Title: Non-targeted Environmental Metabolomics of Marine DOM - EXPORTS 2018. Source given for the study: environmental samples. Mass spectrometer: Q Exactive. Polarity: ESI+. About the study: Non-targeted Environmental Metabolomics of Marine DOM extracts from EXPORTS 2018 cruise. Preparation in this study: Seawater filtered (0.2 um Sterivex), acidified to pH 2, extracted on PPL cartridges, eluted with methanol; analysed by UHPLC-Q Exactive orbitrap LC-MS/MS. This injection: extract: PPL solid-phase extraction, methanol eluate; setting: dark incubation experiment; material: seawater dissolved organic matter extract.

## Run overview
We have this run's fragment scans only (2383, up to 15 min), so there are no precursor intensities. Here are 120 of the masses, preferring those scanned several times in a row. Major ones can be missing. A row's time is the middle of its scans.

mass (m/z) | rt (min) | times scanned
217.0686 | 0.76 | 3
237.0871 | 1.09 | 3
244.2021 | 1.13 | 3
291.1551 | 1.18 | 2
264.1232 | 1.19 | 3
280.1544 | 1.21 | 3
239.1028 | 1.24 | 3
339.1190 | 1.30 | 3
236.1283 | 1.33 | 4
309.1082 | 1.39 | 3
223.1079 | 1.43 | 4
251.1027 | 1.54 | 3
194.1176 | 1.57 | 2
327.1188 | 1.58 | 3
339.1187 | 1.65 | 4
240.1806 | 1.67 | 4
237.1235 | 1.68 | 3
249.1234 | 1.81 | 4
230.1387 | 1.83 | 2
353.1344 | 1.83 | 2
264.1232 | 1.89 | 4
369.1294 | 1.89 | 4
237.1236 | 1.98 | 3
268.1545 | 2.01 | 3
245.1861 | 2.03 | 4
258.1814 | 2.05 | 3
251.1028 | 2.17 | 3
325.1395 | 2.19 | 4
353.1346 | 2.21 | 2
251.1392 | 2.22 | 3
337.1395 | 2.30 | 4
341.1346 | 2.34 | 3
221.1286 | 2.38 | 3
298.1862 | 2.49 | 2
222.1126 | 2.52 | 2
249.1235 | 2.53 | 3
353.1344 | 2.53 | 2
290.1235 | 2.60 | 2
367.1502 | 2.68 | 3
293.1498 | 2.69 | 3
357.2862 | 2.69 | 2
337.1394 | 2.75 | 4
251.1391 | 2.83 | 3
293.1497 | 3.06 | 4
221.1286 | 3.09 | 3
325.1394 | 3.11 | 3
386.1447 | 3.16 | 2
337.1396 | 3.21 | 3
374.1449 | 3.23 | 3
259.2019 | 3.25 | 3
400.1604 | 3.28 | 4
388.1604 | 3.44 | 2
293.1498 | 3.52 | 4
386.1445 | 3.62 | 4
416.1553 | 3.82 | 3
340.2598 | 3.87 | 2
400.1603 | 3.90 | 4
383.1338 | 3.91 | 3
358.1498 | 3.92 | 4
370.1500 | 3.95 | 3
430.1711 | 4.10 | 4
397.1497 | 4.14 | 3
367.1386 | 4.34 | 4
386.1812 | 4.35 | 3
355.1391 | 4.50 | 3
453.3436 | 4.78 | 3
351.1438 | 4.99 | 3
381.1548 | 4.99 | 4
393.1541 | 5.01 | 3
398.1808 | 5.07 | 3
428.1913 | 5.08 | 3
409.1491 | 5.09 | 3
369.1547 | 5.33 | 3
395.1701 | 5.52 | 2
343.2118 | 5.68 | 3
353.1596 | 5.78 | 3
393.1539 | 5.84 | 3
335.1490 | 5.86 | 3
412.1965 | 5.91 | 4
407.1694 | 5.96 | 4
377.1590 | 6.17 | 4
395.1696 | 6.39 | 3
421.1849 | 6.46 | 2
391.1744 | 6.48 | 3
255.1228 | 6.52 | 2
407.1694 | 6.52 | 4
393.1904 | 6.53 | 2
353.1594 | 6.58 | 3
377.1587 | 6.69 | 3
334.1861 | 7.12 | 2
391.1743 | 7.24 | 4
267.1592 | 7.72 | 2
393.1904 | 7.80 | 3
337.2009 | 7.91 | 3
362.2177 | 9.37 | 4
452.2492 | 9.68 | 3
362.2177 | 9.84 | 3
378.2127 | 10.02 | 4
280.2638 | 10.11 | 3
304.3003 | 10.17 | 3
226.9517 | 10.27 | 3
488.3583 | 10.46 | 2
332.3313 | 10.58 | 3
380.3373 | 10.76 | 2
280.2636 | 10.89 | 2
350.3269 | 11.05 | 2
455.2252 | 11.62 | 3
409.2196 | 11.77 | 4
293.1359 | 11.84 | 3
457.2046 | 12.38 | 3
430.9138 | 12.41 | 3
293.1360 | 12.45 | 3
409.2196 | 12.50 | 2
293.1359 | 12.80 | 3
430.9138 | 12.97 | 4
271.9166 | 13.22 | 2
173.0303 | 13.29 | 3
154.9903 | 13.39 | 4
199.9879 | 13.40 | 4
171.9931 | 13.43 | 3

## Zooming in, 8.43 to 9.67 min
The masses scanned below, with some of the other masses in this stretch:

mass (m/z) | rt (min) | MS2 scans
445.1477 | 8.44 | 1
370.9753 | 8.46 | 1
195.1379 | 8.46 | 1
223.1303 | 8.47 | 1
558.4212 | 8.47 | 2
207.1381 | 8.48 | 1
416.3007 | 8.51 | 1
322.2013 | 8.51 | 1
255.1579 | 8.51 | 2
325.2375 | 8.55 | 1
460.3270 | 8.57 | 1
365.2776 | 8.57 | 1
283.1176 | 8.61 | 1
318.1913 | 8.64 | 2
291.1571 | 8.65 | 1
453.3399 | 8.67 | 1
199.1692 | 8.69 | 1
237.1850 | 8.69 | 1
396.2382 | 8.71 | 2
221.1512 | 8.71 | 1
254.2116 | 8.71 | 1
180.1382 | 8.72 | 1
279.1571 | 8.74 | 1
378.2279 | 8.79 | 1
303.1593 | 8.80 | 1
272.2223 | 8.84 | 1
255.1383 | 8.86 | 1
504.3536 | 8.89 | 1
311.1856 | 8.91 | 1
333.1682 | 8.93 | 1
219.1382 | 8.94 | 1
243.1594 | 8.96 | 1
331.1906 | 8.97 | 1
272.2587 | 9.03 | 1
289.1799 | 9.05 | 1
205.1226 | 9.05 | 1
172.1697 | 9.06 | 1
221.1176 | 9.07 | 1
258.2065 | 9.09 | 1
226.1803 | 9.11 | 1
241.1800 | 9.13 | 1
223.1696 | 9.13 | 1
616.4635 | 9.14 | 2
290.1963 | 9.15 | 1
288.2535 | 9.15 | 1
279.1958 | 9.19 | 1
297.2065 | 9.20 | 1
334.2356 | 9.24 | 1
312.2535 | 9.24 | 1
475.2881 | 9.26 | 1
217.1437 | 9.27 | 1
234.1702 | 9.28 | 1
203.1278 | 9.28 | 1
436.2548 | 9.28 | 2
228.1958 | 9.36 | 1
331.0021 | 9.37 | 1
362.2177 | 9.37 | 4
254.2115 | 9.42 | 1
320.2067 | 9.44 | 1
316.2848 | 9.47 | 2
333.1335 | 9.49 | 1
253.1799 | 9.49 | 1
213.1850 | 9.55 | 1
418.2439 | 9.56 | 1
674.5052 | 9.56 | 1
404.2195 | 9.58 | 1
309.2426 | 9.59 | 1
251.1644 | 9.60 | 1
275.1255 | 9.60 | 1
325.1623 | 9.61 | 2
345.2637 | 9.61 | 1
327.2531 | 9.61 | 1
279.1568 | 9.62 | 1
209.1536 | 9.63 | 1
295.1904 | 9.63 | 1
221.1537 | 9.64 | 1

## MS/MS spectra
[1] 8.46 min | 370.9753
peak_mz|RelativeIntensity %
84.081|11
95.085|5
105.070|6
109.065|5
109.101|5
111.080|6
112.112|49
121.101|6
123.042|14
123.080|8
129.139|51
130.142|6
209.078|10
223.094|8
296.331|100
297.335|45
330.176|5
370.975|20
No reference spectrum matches. Formula: undetermined. By mass alone: 129.139 C7H17N2+, 121.101 C9H13+, 112.112 C7H14N+, 111.080 C7H11O+, 105.070 C8H9+, 84.081 C5H10N+.

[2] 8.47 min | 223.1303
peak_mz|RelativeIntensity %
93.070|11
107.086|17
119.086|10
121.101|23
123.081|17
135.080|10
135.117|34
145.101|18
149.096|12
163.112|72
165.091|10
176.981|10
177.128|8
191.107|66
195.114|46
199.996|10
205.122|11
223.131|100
C11H20NaO3+; most likely C11H20O3 as [M+Na]+. No structure assigned. Another ion of the same compound would help confirm this.
Peak assignments:
- 93.070 C7H9+
- 107.086 C8H11+
- 119.086 C9H11+
- 121.101 C9H13+
- 135.080 C9H11O+
- 135.117 C10H15+
- 145.101 C11H13+
- 149.096 C10H13O+
- 163.112 C11H15O+
- 223.131 C11H20NaO3+ (precursor)

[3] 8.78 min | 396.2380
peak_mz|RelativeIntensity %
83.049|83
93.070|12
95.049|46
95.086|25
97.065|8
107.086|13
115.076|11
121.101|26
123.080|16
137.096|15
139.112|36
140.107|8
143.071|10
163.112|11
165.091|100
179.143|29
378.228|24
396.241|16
Ion formula C21H34NO6+; adduct and structure open.
Peak assignments:
- 83.049 C5H7O+
- 93.070 C7H9+
- 95.049 C6H7O+
- 95.086 C7H11+
- 97.065 C6H9O+
- 107.086 C8H11+
- 115.076 C6H11O2+
- 121.101 C9H13+
- 137.096 C9H13O+
- 139.112 C9H15O+
- 140.107 C8H14NO+
- 143.071 C7H11O3+
- 163.112 C11H15O+
- 165.091 C10H13O2+
- 179.143 C12H19O+
- 378.228 C21H32NO5+ (H2O lost)
- 396.241 C21H34NO6+ (precursor)

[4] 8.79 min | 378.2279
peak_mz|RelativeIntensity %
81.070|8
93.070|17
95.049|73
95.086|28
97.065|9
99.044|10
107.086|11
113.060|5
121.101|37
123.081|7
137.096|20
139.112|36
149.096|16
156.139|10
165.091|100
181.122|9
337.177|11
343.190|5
Ion formula C21H32NO5+; adduct and structure open.
Peak assignments:
- 81.070 C6H9+
- 93.070 C7H9+
- 95.049 C6H7O+
- 95.086 C7H11+
- 97.065 C6H9O+
- 99.044 C5H7O2+
- 107.086 C8H11+
- 113.060 C6H9O2+
- 121.101 C9H13+
- 137.096 C9H13O+
- 139.112 C9H15O+
- 149.096 C10H13O+
- 156.139 C9H18NO+
- 165.091 C10H13O2+
- 181.122 C11H17O2+ (C10H15NO3 lost)
- 343.190 C21H27O4+ (H2O + NH3 lost)

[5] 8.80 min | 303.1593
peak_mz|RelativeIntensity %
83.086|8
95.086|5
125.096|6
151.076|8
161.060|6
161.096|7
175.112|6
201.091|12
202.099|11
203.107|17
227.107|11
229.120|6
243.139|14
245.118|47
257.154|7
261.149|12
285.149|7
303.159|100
Ion formula C18H23O4+; adduct and structure open.
Peak assignments:
- 83.086 C6H11+
- 95.086 C7H11+
- 125.096 C8H13O+ (C10H10O3 lost)
- 151.076 C9H11O2+ (C9H12O2 lost)
- 161.060 C10H9O2+ (C8H14O2 lost)
- 161.096 C11H13O+ (C7H10O3 lost)
- 175.112 C12H15O+ (C6H8O3 lost)
- 201.091 C13H13O2+ (C5H10O2 lost)
- 202.099 C13H14O2+•
- 203.107 C13H15O2+ (C5H8O2 lost)
- 227.107 C15H15O2+ (C3H8O2 lost)
- 243.139 C16H19O2+ (C2H4O2 lost)
- 245.118 C15H17O3+ (C3H6O lost)
- 257.154 C17H21O2+ (CH2O2 lost)
- 261.149 C16H21O3+ (C2H2O lost)
- 285.149 C18H21O3+ (H2O lost)
- 303.159 C18H23O4+ (precursor)

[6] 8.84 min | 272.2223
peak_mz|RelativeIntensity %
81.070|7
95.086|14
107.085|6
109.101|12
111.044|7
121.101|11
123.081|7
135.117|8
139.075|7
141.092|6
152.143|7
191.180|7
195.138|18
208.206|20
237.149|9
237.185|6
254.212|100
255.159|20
C15H30NO3+; most likely C15H29NO3 as [M+H]+. No structure assigned.
Peak assignments:
- 81.070 C6H9+ (C9H21NO3 lost)
- 95.086 C7H11+ (C8H19NO3 lost)
- 107.085 C8H11+
- 109.101 C8H13+ (C7H17NO3 lost)
- 111.044 C6H7O2+
- 121.101 C9H13+
- 135.117 C10H15+
- 139.075 C8H11O2+
- 141.092 C8H13O2+ (C7H17NO lost)
- 152.143 C10H18N+ (C5H12O3 lost)
- 191.180 C14H23+
- 195.138 C12H19O2+
- 208.206 C14H26N+ (CH2O2 + H2O lost)
- 237.185 C15H25O2+ (H2O + NH3 lost)
- 254.212 C15H28NO2+ (H2O lost)

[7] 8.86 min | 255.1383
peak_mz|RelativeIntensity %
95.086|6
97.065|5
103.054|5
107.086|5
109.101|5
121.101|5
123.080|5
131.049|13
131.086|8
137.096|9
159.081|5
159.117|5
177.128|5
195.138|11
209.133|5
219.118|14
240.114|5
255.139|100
C17H19O2+; most likely C17H18O2 as [M+H]+. No structure assigned.
Peak assignments:
- 95.086 C7H11+ (C10H8O2 lost)
- 97.065 C6H9O+ (C11H10O lost)
- 103.054 C8H7+ (C9H12O2 lost)
- 107.086 C8H11+ (C9H8O2 lost)
- 109.101 C8H13+ (C9H6O2 lost)
- 121.101 C9H13+ (C8H6O2 lost)
- 131.049 C9H7O+ (C8H12O lost)
- 131.086 C10H11+ (C7H8O2 lost)
- 137.096 C9H13O+ (C8H6O lost)
- 159.081 C11H11O+ (C6H8O lost)
- 159.117 C12H15+ (C5H4O2 lost)
- 209.133 C16H17+ (CH2O2 lost)
- 219.118 C17H15+ (2 H2O lost)
- 240.114 C16H16O2+•
- 255.139 C17H19O2+ (precursor)

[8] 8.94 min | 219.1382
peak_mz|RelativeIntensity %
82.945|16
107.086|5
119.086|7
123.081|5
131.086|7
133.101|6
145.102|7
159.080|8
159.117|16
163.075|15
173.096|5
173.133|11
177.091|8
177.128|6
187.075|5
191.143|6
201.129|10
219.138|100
Ion formula C14H19O2+; adduct and structure open.
Peak assignments:
- 107.086 C8H11+ (C6H8O2 lost)
- 119.086 C9H11+ (C5H8O2 lost)
- 131.086 C10H11+ (C4H8O2 lost)
- 133.101 C10H13+ (C4H6O2 lost)
- 145.102 C11H13+ (C3H6O2 lost)
- 159.080 C11H11O+ (C3H8O lost)
- 159.117 C12H15+ (C2H4O2 lost)
- 163.075 C10H11O2+ (C4H8 lost)
- 173.096 C12H13O+ (C2H6O lost)
- 173.133 C13H17+ (CH2O2 lost)
- 177.091 C11H13O2+ (C3H6 lost)
- 177.128 C12H17O+ (C2H2O lost)
- 191.143 C13H19O+ (CO lost)
- 219.138 C14H19O2+ (precursor)

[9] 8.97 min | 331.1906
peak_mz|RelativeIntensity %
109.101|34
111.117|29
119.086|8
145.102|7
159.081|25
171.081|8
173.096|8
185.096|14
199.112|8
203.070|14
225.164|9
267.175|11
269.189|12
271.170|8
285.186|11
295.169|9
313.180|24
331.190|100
Ion formula C20H27O4+; adduct and structure open.
Peak assignments:
- 109.101 C8H13+
- 111.117 C8H15+
- 119.086 C9H11+
- 145.102 C11H13+ (C9H14O4 lost)
- 159.081 C11H11O+ (C9H16O3 lost)
- 171.081 C12H11O+ (C8H16O3 lost)
- 173.096 C12H13O+ (C8H14O3 lost)
- 185.096 C13H13O+ (C7H14O3 lost)
- 199.112 C14H15O+ (C6H12O3 lost)
- 203.070 C12H11O3+ (C8H16O lost)
- 225.164 C17H21+ (C3H6O4 lost)
- 267.175 C19H23O+ (CH2O2 + H2O lost)
- 271.170 C18H23O2+ (C2H4O2 lost)
- 285.186 C19H25O2+ (CH2O2 lost)
- 295.169 C20H23O2+ (2 H2O lost)
- 313.180 C20H25O3+ (H2O lost)
- 331.190 C20H27O4+ (precursor)

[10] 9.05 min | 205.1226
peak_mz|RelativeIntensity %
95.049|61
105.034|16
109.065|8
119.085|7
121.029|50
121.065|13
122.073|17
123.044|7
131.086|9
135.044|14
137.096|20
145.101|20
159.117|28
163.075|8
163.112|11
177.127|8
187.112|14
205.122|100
Ion formula C13H17O2+; adduct and structure open.
Peak assignments:
- 95.049 C6H7O+ (C7H10O lost)
- 105.034 C7H5O+ (C6H12O lost)
- 109.065 C7H9O+ (C6H8O lost)
- 119.085 C9H11+ (C4H6O2 lost)
- 121.029 C7H5O2+ (C6H12 lost)
- 121.065 C8H9O+ (C5H8O lost)
- 122.073 C8H10O+•
- 123.044 C7H7O2+ (C6H10 lost)
- 131.086 C10H11+ (C3H6O2 lost)
- 135.044 C8H7O2+ (C5H10 lost)
- 137.096 C9H13O+ (C4H4O lost)
- 145.101 C11H13+ (C2H4O2 lost)
- 159.117 C12H15+ (CH2O2 lost)
- 163.075 C10H11O2+ (C3H6 lost)
- 163.112 C11H15O+ (C2H2O lost)
- 177.127 C12H17O+ (CO lost)
- 187.112 C13H15O+ (H2O lost)
- 205.122 C13H17O2+ (precursor)

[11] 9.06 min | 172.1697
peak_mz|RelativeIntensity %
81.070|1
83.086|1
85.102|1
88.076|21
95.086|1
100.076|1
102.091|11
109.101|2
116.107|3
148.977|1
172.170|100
C10H22NO+; most likely C10H21NO as [M+H]+. No structure assigned.
Chance of each structure for C10H21NO [M+H]+:
- Decanamide, CCCCCCCCCC(N)=O, p=0.20
- something else, p=0.80
Peak assignments:
- 85.102 C6H13+ (C4H9NO lost)
- 88.076 C4H10NO+ (C6H12 lost)
- 95.086 C7H11+
- 102.091 C5H12NO+ (C5H10 lost)
- 109.101 C8H13+
- 116.107 C6H14NO+ (C4H8 lost)
- 172.170 C10H22NO+ (precursor)

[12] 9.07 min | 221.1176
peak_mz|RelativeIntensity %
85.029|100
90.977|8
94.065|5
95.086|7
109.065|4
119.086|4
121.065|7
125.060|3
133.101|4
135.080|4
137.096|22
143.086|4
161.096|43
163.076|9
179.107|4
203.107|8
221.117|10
Ion formula C13H17O3+; adduct and structure open.
Peak assignments:
- 85.029 C4H5O2+ (C9H12O lost)
- 95.086 C7H11+ (C6H6O3 lost)
- 121.065 C8H9O+ (C5H8O2 lost)
- 133.101 C10H13+ (C3H4O3 lost)
- 137.096 C9H13O+ (C4H4O2 lost)
- 161.096 C11H13O+ (C2H4O2 lost)
- 163.076 C10H11O2+ (C3H6O lost)
- 203.107 C13H15O2+ (H2O lost)
- 221.117 C13H17O3+ (precursor)

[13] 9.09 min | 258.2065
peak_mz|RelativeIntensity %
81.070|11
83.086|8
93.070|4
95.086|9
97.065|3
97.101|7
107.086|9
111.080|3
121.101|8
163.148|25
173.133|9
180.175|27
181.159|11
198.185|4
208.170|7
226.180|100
Ion formula C14H28NO3+; adduct and structure open. Class: Fatty Acyls.
Peak assignments:
- 81.070 C6H9+ (C8H19NO3 lost)
- 83.086 C6H11+ (C8H17NO3 lost)
- 93.070 C7H9+
- 95.086 C7H11+ (C7H17NO3 lost)
- 97.101 C7H13+ (C7H15NO3 lost)
- 107.086 C8H11+
- 121.101 C9H13+
- 163.148 C12H19+
- 173.133 C13H17+
- 180.175 C12H22N+ (C2H6O3 lost)
- 181.159 C12H21O+ (C2H7NO2 lost)
- 198.185 C12H24NO+ (C2H4O2 lost)
- 208.170 C13H22NO+
- 226.180 C13H24NO2+ (CH4O lost)

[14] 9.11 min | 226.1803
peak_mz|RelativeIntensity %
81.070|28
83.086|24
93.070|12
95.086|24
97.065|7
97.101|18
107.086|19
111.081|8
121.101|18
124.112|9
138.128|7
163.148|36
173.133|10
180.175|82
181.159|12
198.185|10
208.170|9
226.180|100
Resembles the [M+H-H2O]+ spectrum of Brassylic acid (O=C(O)CCCCCCCCCCCC(=O)O, m/z 227.1642); the precursor differs by +HN -O. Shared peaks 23, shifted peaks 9. That gives C13H24NO2+. Reads as O replaced by NH (such as acid to amide). The formula is firmer than the structure.
Peak assignments:
- 81.070 C6H9+ (C7H15NO2 lost)
- 83.086 C6H11+ (C7H13NO2 lost)
- 93.070 C7H9+ (C6H15NO2 lost)
- 95.086 C7H11+ (C6H13NO2 lost)
- 97.065 C6H9O+ (C7H15NO lost)
- 97.101 C7H13+ (C6H11NO2 lost)
- 107.086 C8H11+ (C5H13NO2 lost)
- 111.081 C7H11O+ (C6H13NO lost)
- 121.101 C9H13+ (C4H11NO2 lost)
- 124.112 C8H14N+ (C5H10O2 lost)
- 138.128 C9H16N+ (C4H8O2 lost)
- 163.148 C12H19+ (CH5NO2 lost)
- 173.133 C13H17+ (2 H2O + NH3 lost)
- 180.175 C12H22N+ (CH2O2 lost)
- 181.159 C12H21O+ (CH3NO lost)
- 208.170 C13H22NO+ (H2O lost)
- 226.180 C13H24NO2+ (precursor)

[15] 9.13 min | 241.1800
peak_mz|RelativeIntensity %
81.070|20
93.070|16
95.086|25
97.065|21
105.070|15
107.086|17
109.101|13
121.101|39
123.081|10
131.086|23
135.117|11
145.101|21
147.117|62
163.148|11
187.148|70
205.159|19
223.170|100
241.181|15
A weak lead: FA 14:2;O, C14H24O3, [M+H]+.
Peak assignments:
- 81.070 C6H9+ (C8H16O3 lost)
- 93.070 C7H9+ (C7H16O3 lost)
- 95.086 C7H11+ (C7H14O3 lost)
- 97.065 C6H9O+ (C8H16O2 lost)
- 105.070 C8H9+
- 107.086 C8H11+ (C6H14O3 lost)
- 109.101 C8H13+ (C6H12O3 lost)
- 121.101 C9H13+ (C5H12O3 lost)
- 131.086 C10H11+
- 135.117 C10H15+ (C4H10O3 lost)
- 145.101 C11H13+
- 147.117 C11H15+
- 163.148 C12H19+ (C2H6O3 lost)
- 187.148 C14H19+ (3 H2O lost)
- 205.159 C14H21O+ (2 H2O lost)
- 223.170 C14H23O2+ (H2O lost)
- 241.181 C14H25O3+ (precursor)

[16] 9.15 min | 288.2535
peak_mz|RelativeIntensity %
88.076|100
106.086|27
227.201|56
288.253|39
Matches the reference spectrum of Lauryl diethanolamide. Formula C16H33NO3, ion [M+H]+, structure C(CCCCCCCC)CCC(=O)N(CCO)CCO. Chain, branch and double-bond positions are not determined. Belongs to Lipids and lipid-like molecules / Fatty Acyls.
Peak assignments:
- 88.076 C4H10NO+
- 106.086 C4H12NO2+ (C12H22O lost)
- 227.201 C14H27O2+ (C2H7NO lost)
- 288.253 C16H34NO3+ (precursor)

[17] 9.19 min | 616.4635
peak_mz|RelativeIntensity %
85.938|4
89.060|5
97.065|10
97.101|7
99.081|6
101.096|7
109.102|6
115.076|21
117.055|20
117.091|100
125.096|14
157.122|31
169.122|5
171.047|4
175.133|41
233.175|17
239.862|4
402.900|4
[M+NH4]+ of C30H62O11: PPG (10), CC(O)COC(C)COC(C)COC(C)COC(C)COC(C)COC(C)COC(C)COC(C)COC(C)CO, or an isomer much like it. Class: Organooxygen compounds.
Chance of each structure for C30H62O11 [M+NH4]+:
- PPG (10), CC(O)COC(C)COC(C)COC(C)COC(C)COC(C)COC(C)COC(C)COC(C)COC(C)CO, p=0.46
- CC(O)COC(C)COC(C)COC(C)COC(C)COCC(C)OCC(C)OCC(C)OCC(C)OCC(C)O, p=0.10
- something else, p=0.44
Peak assignments:
- 89.060 C4H9O2+
- 97.065 C6H9O+
- 97.101 C7H13+
- 99.081 C6H11O+
- 101.096 C6H13O+
- 109.102 C8H13+
- 115.076 C6H11O2+
- 117.055 C5H9O3+
- 117.091 C6H13O2+
- 125.096 C8H13O+
- 157.122 C9H17O2+
- 169.122 C10H17O2+
- 175.133 C9H19O3+
- 233.175 C12H25O4+

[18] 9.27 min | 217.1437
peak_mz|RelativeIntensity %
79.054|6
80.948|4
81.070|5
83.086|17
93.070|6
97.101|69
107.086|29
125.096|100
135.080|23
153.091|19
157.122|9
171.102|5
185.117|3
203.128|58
[M+H]+ of C11H20O4, probably Dimethyl azelate, COC(=O)CCCCCCCC(=O)OC. Class: Fatty Acyls.
Chance of each structure for C11H20O4 [M+H]+:
- Dimethyl azelate, COC(=O)CCCCCCCC(=O)OC, p=0.71
- 10-Methoxy-10-oxodecanoic acid, COC(=O)CCCCCCCCC(=O)O, p=0.04
- something else, p=0.25
Peak assignments:
- 79.054 C6H7+
- 81.070 C6H9+ (C5H12O4 lost)
- 83.086 C6H11+ (C5H10O4 lost)
- 93.070 C7H9+
- 97.101 C7H13+ (C4H8O4 lost)
- 107.086 C8H11+
- 125.096 C8H13O+ (C3H8O3 lost)
- 135.080 C9H11O+
- 153.091 C9H13O2+
- 157.122 C9H17O2+ (C2H4O2 lost)
- 171.102 C9H15O3+ (C2H6O lost)
- 203.128 C10H19O4+ (CH2 lost)

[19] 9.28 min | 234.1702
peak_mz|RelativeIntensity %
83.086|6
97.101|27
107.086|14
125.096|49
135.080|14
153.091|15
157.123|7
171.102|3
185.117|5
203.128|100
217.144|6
Appears at about the same time as scan 18, and the two masses fit one molecule, C11H20O4, as [M+H]+ there and [M+NH4]+ here. [M+NH4]+ of C11H20O4; best candidate, uncertain: Dimethyl azelate, COC(=O)CCCCCCCC(=O)OC. Class: Fatty Acyls.
Chance of each structure for C11H20O4 [M+NH4]+:
- Dimethyl azelate, COC(=O)CCCCCCCC(=O)OC, p=0.52
- 10-Methoxy-10-oxodecanoic acid, COC(=O)CCCCCCCCC(=O)O, p=0.06
- something else, p=0.42
Peak assignments:
- 83.086 C6H11+ (C5H13NO4 lost)
- 97.101 C7H13+ (C4H11NO4 lost)
- 107.086 C8H11+
- 125.096 C8H13O+
- 135.080 C9H11O+
- 153.091 C9H13O2+
- 157.123 C9H17O2+ (C2H7NO2 lost)
- 185.117 C10H17O3+
- 203.128 C10H19O4+ (CH5N lost)
- 217.144 C11H21O4+ (NH3 lost)

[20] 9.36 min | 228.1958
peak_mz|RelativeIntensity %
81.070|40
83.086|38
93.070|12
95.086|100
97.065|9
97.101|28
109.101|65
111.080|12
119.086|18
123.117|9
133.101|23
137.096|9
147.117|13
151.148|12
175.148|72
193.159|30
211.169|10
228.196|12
Ion formula C13H26NO2+; adduct and structure open. Class: Fatty Acyls.
Peak assignments:
- 81.070 C6H9+ (C7H17NO2 lost)
- 83.086 C6H11+ (C7H15NO2 lost)
- 93.070 C7H9+
- 95.086 C7H11+ (C6H15NO2 lost)
- 97.065 C6H9O+ (C7H17NO lost)
- 97.101 C7H13+ (C6H13NO2 lost)
- 109.101 C8H13+ (C5H13NO2 lost)
- 111.080 C7H11O+ (C6H15NO lost)
- 119.086 C9H11+
- 123.117 C9H15+ (C4H11NO2 lost)
- 133.101 C10H13+
- 147.117 C11H15+
- 151.148 C11H19+ (C2H7NO2 lost)
- 175.148 C13H19+ (2 H2O + NH3 lost)
- 193.159 C13H21O+ (H2O + NH3 lost)
- 211.169 C13H23O2+ (NH3 lost)
- 228.196 C13H26NO2+ (precursor)

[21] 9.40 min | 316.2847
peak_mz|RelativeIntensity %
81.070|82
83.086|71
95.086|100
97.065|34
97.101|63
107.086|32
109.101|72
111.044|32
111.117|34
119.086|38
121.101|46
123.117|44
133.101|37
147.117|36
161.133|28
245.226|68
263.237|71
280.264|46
Ion formula C18H38NO3+; adduct and structure open.
Peak assignments:
- 81.070 C6H9+
- 83.086 C6H11+
- 95.086 C7H11+
- 97.065 C6H9O+
- 97.101 C7H13+
- 107.086 C8H11+
- 109.101 C8H13+
- 111.044 C6H7O2+
- 111.117 C8H15+
- 119.086 C9H11+
- 121.101 C9H13+
- 123.117 C9H15+
- 133.101 C10H13+
- 147.117 C11H15+
- 161.133 C12H17+
- 245.226 C18H29+
- 263.237 C18H31O+ (2 H2O + NH3 lost)
- 280.264 C18H34NO+ (2 H2O lost)

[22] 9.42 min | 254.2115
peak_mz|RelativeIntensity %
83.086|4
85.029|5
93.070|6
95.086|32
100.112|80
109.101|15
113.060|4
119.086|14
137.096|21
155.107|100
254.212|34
Ion formula C15H28NO2+; adduct and structure open.
Peak assignments:
- 85.029 C4H5O2+ (C11H23N lost)
- 93.070 C7H9+ (C8H19NO2 lost)
- 95.086 C7H11+ (C8H17NO2 lost)
- 100.112 C6H14N+ (C9H14O2 lost)
- 109.101 C8H13+ (C7H15NO2 lost)
- 119.086 C9H11+
- 137.096 C9H13O+ (C6H15NO lost)
- 155.107 C9H15O2+ (C6H13N lost)
- 254.212 C15H28NO2+ (precursor)

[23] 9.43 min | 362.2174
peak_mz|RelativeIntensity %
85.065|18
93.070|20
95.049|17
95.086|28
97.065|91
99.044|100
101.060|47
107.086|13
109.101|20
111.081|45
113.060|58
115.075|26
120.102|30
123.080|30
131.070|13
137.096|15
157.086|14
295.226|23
Ion formula C17H32NO7+; adduct and structure open.
Peak assignments:
- 85.065 C5H9O+
- 93.070 C7H9+
- 95.049 C6H7O+
- 95.086 C7H11+
- 97.065 C6H9O+
- 99.044 C5H7O2+
- 101.060 C5H9O2+
- 107.086 C8H11+
- 109.101 C8H13+
- 111.081 C7H11O+
- 113.060 C6H9O2+
- 115.075 C6H11O2+
- 131.070 C6H11O3+
- 137.096 C9H13O+
- 157.086 C8H13O3+

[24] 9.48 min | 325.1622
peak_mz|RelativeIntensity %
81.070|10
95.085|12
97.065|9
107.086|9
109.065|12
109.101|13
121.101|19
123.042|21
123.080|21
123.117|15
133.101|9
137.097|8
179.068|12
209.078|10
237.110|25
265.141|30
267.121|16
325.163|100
Ion formula probably C15H26NaO6+.
Peak assignments:
- 81.070 C6H9+
- 95.085 C7H11+
- 97.065 C6H9O+
- 107.086 C8H11+
- 109.065 C7H9O+
- 109.101 C8H13+
- 121.101 C9H13+
- 123.042 C5H8NaO2+
- 123.117 C9H15+
- 133.101 C10H13+
- 137.097 C9H13O+ (C6H13NaO5 lost)
- 179.068 C8H12NaO3+ (C7H14O3 lost)
- 209.078 C9H14NaO4+ (C6H12O2 lost)
- 237.110 C11H18NaO4+ (C4H8O2 lost)
- 265.141 C13H22NaO4+ (C2H4O2 lost)
- 267.121 C12H20NaO5+ (C3H6O lost)
- 325.163 C15H26NaO6+ (precursor)

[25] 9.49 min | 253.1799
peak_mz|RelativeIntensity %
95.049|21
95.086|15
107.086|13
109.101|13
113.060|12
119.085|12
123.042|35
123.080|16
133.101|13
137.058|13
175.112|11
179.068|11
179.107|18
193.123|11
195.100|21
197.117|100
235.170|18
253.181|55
C15H25O3+; most likely C15H24O3 as [M+H]+. No structure assigned.
Peak assignments:
- 95.049 C6H7O+ (C9H18O2 lost)
- 95.086 C7H11+ (C8H14O3 lost)
- 107.086 C8H11+ (C7H14O3 lost)
- 109.101 C8H13+ (C7H12O3 lost)
- 113.060 C6H9O2+ (C9H16O lost)
- 119.085 C9H11+ (C6H14O3 lost)
- 133.101 C10H13+ (C5H12O3 lost)
- 175.112 C12H15O+
- 179.107 C11H15O2+ (C4H10O lost)
- 193.123 C12H17O2+ (C3H8O lost)
- 197.117 C11H17O3+ (C4H8 lost)
- 235.170 C15H23O2+ (H2O lost)
- 253.181 C15H25O3+ (precursor)

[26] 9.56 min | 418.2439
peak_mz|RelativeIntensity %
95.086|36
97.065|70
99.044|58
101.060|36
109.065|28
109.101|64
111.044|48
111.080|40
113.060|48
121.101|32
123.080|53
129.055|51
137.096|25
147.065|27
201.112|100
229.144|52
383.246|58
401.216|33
Ion formula probably C20H36NO8+.
Peak assignments:
- 95.086 C7H11+
- 97.065 C6H9O+
- 99.044 C5H7O2+
- 101.060 C5H9O2+
- 109.065 C7H9O+
- 109.101 C8H13+
- 111.044 C6H7O2+
- 111.080 C7H11O+
- 113.060 C6H9O2+
- 121.101 C9H13+
- 129.055 C6H9O3+
- 137.096 C9H13O+
- 147.065 C6H11O4+
- 201.112 C10H17O4+
- 229.144 C12H21O4+ (C8H15NO4 lost)

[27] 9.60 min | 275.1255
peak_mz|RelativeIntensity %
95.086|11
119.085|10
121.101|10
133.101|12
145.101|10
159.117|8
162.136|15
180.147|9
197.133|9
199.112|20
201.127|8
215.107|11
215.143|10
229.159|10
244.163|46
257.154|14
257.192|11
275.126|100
C14H20NaO4+; most likely C14H20O4 as [M+Na]+. No structure assigned. Another ion of the same compound would help confirm this.
Peak assignments:
- 95.086 C7H11+ (C7H9NaO4 lost)
- 119.085 C9H11+ (C5H9NaO4 lost)
- 121.101 C9H13+ (C5H7NaO4 lost)
- 133.101 C10H13+ (C4H7NaO4 lost)
- 145.101 C11H13+ (C3H7NaO4 lost)
- 159.117 C12H15+ (C2H5NaO4 lost)
- 199.112 C14H15O+
- 201.127 C14H17O+
- 215.107 C14H15O2+
- 275.126 C14H20NaO4+ (precursor)

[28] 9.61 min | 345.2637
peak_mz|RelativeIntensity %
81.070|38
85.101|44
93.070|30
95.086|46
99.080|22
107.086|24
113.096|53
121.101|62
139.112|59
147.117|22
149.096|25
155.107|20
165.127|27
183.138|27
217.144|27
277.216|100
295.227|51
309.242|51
A weak lead: FA 18:1;O3 methyl ester, C19H36O5, [M+H]+.
Peak assignments:
- 81.070 C6H9+
- 85.101 C6H13+
- 93.070 C7H9+
- 95.086 C7H11+
- 99.080 C6H11O+
- 107.086 C8H11+
- 113.096 C7H13O+
- 121.101 C9H13+
- 139.112 C9H15O+
- 147.117 C11H15+
- 149.096 C10H13O+
- 155.107 C9H15O2+ (C10H22O3 lost)
- 165.127 C11H17O+
- 183.138 C11H19O2+ (C8H18O3 lost)
- 217.144 C11H21O4+ (C8H16O lost)
- 277.216 C18H29O2+
- 295.227 C18H31O3+
- 309.242 C19H33O3+ (2 H2O lost)

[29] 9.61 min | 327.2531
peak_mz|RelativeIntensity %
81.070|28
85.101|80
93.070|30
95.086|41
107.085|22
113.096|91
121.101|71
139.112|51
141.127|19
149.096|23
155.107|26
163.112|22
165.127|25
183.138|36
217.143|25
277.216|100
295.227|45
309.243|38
Appears at about the same time as scan 28, and together they fit one molecule, C19H36O5, as [M+H]+ there and [M+H-H2O]+ here. That would make the ion C19H35O4+.
Peak assignments:
- 81.070 C6H9+
- 85.101 C6H13+
- 93.070 C7H9+
- 95.086 C7H11+
- 107.085 C8H11+
- 113.096 C7H13O+
- 121.101 C9H13+
- 139.112 C9H15O+ (C10H20O3 lost)
- 141.127 C9H17O+ (C10H18O3 lost)
- 149.096 C10H13O+
- 155.107 C9H15O2+ (C10H20O2 lost)
- 163.112 C11H15O+
- 165.127 C11H17O+ (C8H18O3 lost)
- 183.138 C11H19O2+ (C8H16O2 lost)
- 217.143 C11H21O4+ (C8H14 lost)
- 277.216 C18H29O2+
- 295.227 C18H31O3+ (CH4O lost)
- 309.243 C19H33O3+ (H2O lost)

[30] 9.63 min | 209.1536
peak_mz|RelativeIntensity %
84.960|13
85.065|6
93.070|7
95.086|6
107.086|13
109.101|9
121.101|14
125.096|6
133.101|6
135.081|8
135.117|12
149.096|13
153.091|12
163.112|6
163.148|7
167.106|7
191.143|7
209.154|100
Ion formula C13H21O2+; adduct and structure open.
Peak assignments:
- 85.065 C5H9O+ (C8H12O lost)
- 93.070 C7H9+ (C6H12O2 lost)
- 95.086 C7H11+ (C6H10O2 lost)
- 107.086 C8H11+ (C5H10O2 lost)
- 109.101 C8H13+ (C5H8O2 lost)
- 121.101 C9H13+ (C4H8O2 lost)
- 125.096 C8H13O+ (C5H8O lost)
- 133.101 C10H13+ (C3H8O2 lost)
- 135.081 C9H11O+ (C4H10O lost)
- 135.117 C10H15+ (C3H6O2 lost)
- 149.096 C10H13O+ (C3H8O lost)
- 153.091 C9H13O2+ (C4H8 lost)
- 163.112 C11H15O+ (C2H6O lost)
- 163.148 C12H19+ (CH2O2 lost)
- 167.106 C10H15O2+ (C3H6 lost)
- 191.143 C13H19O+ (H2O lost)
- 209.154 C13H21O2+ (precursor)

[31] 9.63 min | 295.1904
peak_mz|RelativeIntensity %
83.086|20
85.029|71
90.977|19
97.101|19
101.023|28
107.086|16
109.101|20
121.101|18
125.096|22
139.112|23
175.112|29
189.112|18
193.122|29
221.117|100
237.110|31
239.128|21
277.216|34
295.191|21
Ion formula C17H27O4+; adduct and structure open.
Peak assignments:
- 83.086 C6H11+
- 85.029 C4H5O2+
- 97.101 C7H13+ (C10H14O4 lost)
- 101.023 C4H5O3+ (C13H22O lost)
- 107.086 C8H11+ (C9H16O4 lost)
- 109.101 C8H13+ (C9H14O4 lost)
- 121.101 C9H13+ (C8H14O4 lost)
- 125.096 C8H13O+ (C9H14O3 lost)
- 139.112 C9H15O+ (C8H12O3 lost)
- 175.112 C12H15O+ (C5H12O3 lost)
- 189.112 C9H17O4+ (C8H10 lost)
- 193.122 C12H17O2+ (C5H10O2 lost)
- 221.117 C13H17O3+ (C4H10O lost)
- 239.128 C13H19O4+ (C4H8 lost)
- 295.191 C17H27O4+ (precursor)

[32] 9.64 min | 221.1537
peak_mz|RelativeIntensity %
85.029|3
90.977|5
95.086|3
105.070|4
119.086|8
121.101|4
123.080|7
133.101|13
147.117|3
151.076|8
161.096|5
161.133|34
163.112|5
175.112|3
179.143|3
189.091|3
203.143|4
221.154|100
Ion formula C14H21O2+; adduct and structure open.
Peak assignments:
- 85.029 C4H5O2+ (C10H16 lost)
- 95.086 C7H11+ (C7H10O2 lost)
- 105.070 C8H9+ (C6H12O2 lost)
- 119.086 C9H11+ (C5H10O2 lost)
- 121.101 C9H13+ (C5H8O2 lost)
- 133.101 C10H13+ (C4H8O2 lost)
- 147.117 C11H15+ (C3H6O2 lost)
- 151.076 C9H11O2+ (C5H10 lost)
- 161.096 C11H13O+ (C3H8O lost)
- 161.133 C12H17+ (C2H4O2 lost)
- 163.112 C11H15O+ (C3H6O lost)
- 175.112 C12H15O+ (C2H6O lost)
- 179.143 C12H19O+ (C2H2O lost)
- 203.143 C14H19O+ (H2O lost)
- 221.154 C14H21O2+ (precursor)

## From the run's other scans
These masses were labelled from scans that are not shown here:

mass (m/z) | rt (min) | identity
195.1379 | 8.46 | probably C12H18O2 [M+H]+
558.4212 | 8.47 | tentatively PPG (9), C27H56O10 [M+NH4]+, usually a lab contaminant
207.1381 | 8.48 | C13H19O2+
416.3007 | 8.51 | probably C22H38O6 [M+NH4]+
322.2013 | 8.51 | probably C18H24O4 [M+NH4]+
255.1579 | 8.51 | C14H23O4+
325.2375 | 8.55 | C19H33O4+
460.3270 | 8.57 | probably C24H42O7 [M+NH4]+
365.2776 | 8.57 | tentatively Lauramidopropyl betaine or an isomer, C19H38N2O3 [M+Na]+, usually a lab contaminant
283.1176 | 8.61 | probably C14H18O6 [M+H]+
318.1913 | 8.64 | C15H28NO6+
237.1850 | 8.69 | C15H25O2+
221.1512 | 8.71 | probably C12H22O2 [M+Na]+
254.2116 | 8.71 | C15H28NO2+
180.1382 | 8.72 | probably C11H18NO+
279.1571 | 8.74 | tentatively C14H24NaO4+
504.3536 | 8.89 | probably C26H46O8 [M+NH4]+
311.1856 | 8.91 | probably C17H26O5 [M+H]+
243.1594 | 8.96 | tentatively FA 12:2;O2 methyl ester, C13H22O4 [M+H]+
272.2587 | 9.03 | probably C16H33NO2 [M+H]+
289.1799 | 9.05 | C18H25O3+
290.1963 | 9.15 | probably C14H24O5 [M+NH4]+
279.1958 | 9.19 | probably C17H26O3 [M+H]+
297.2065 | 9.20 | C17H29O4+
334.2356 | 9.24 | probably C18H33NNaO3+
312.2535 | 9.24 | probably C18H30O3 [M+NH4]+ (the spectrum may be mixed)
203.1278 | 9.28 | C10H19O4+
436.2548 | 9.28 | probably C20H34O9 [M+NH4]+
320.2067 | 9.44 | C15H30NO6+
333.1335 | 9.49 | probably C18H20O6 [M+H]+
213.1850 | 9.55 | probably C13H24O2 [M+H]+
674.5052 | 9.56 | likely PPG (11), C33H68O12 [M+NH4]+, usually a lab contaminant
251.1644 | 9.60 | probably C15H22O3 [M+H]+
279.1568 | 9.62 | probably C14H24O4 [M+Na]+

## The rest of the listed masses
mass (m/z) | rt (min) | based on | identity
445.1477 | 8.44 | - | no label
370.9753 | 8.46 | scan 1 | no label
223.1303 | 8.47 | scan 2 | probably C11H20O3 [M+Na]+
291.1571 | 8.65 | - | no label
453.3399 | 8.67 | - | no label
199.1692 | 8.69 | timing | probably [M+H]+ of the molecule that gives 221.1512 (C12H22O2)
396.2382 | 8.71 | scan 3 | C21H34NO6+
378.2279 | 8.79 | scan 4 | C21H32NO5+
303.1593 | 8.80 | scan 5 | C18H23O4+
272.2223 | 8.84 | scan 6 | probably C15H29NO3 [M+H]+
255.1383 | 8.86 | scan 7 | probably C17H18O2 [M+H]+
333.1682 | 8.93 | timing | probably [M+Na]+ of the molecule that gives 311.1856 (C17H26O5)
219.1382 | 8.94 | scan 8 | C14H19O2+
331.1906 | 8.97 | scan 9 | C20H27O4+
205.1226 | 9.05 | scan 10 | C13H17O2+
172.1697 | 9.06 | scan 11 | probably C10H21NO [M+H]+
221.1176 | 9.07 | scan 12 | C13H17O3+
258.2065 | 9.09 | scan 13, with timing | probably [M+NH4]+ of the molecule that gives 241.1800 (tentatively FA 14:2;O)
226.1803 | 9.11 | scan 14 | C13H24NO2+
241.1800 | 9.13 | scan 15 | tentatively FA 14:2;O, C14H24O3 [M+H]+
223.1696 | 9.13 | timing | probably [M+H-H2O]+ of the molecule that gives 241.1800 (tentatively FA 14:2;O)
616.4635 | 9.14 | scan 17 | PPG (10) or an isomer, C30H62O11 [M+NH4]+, usually a lab contaminant
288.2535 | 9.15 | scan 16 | putatively Lauryl diethanolamide or an isomer, C16H33NO3 [M+H]+, usually a lab contaminant
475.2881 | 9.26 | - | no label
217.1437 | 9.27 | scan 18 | likely Dimethyl azelate, C11H20O4 [M+H]+
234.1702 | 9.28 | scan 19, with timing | probably [M+NH4]+ of the molecule that gives 217.1437 (likely Dimethyl azelate)
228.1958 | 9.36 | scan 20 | C13H26NO2+
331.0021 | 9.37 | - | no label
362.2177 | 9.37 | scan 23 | C17H32NO7+
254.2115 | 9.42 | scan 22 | C15H28NO2+
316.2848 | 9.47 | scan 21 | C18H38NO3+
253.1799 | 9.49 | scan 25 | probably C15H24O3 [M+H]+
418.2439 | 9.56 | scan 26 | tentatively C20H36NO8+
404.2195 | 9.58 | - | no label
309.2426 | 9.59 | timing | probably [M+H-2H2O]+ of the molecule that gives 345.2637 (tentatively FA 18:1;O3 methyl ester)
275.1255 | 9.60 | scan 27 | probably C14H20O4 [M+Na]+
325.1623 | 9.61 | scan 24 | tentatively C15H26NaO6+
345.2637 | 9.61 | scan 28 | tentatively FA 18:1;O3 methyl ester, C19H36O5 [M+H]+
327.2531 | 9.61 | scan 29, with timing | probably [M+H-H2O]+ of the molecule that gives 345.2637 (tentatively FA 18:1;O3 methyl ester)
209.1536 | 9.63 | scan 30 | C13H21O2+
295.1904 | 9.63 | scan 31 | C17H27O4+
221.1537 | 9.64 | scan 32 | C14H21O2+

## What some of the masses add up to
- At 8.71 min, 2 masses probably come from one molecule, C12H22O2: 221.1512 [M+Na]+ and 199.1692 [M+H]+.
- At 8.91 min, 2 masses probably come from one molecule, C17H26O5: 311.1856 [M+H]+ and 333.1682 [M+Na]+.
- At 9.13 min, 3 masses probably come from one molecule, tentatively FA 14:2;O (C14H24O3): 241.1800 [M+H]+, 258.2065 [M+NH4]+ and 223.1696 [M+H-H2O]+.
- At 9.27 min, 2 masses probably come from one molecule, likely Dimethyl azelate (C11H20O4): 217.1437 [M+H]+ and 234.1702 [M+NH4]+.
- At 9.61 min, 3 masses probably come from one molecule, tentatively FA 18:1;O3 methyl ester (C19H36O5): 345.2637 [M+H]+, 327.2531 [M+H-H2O]+ and 309.2426 [M+H-2H2O]+.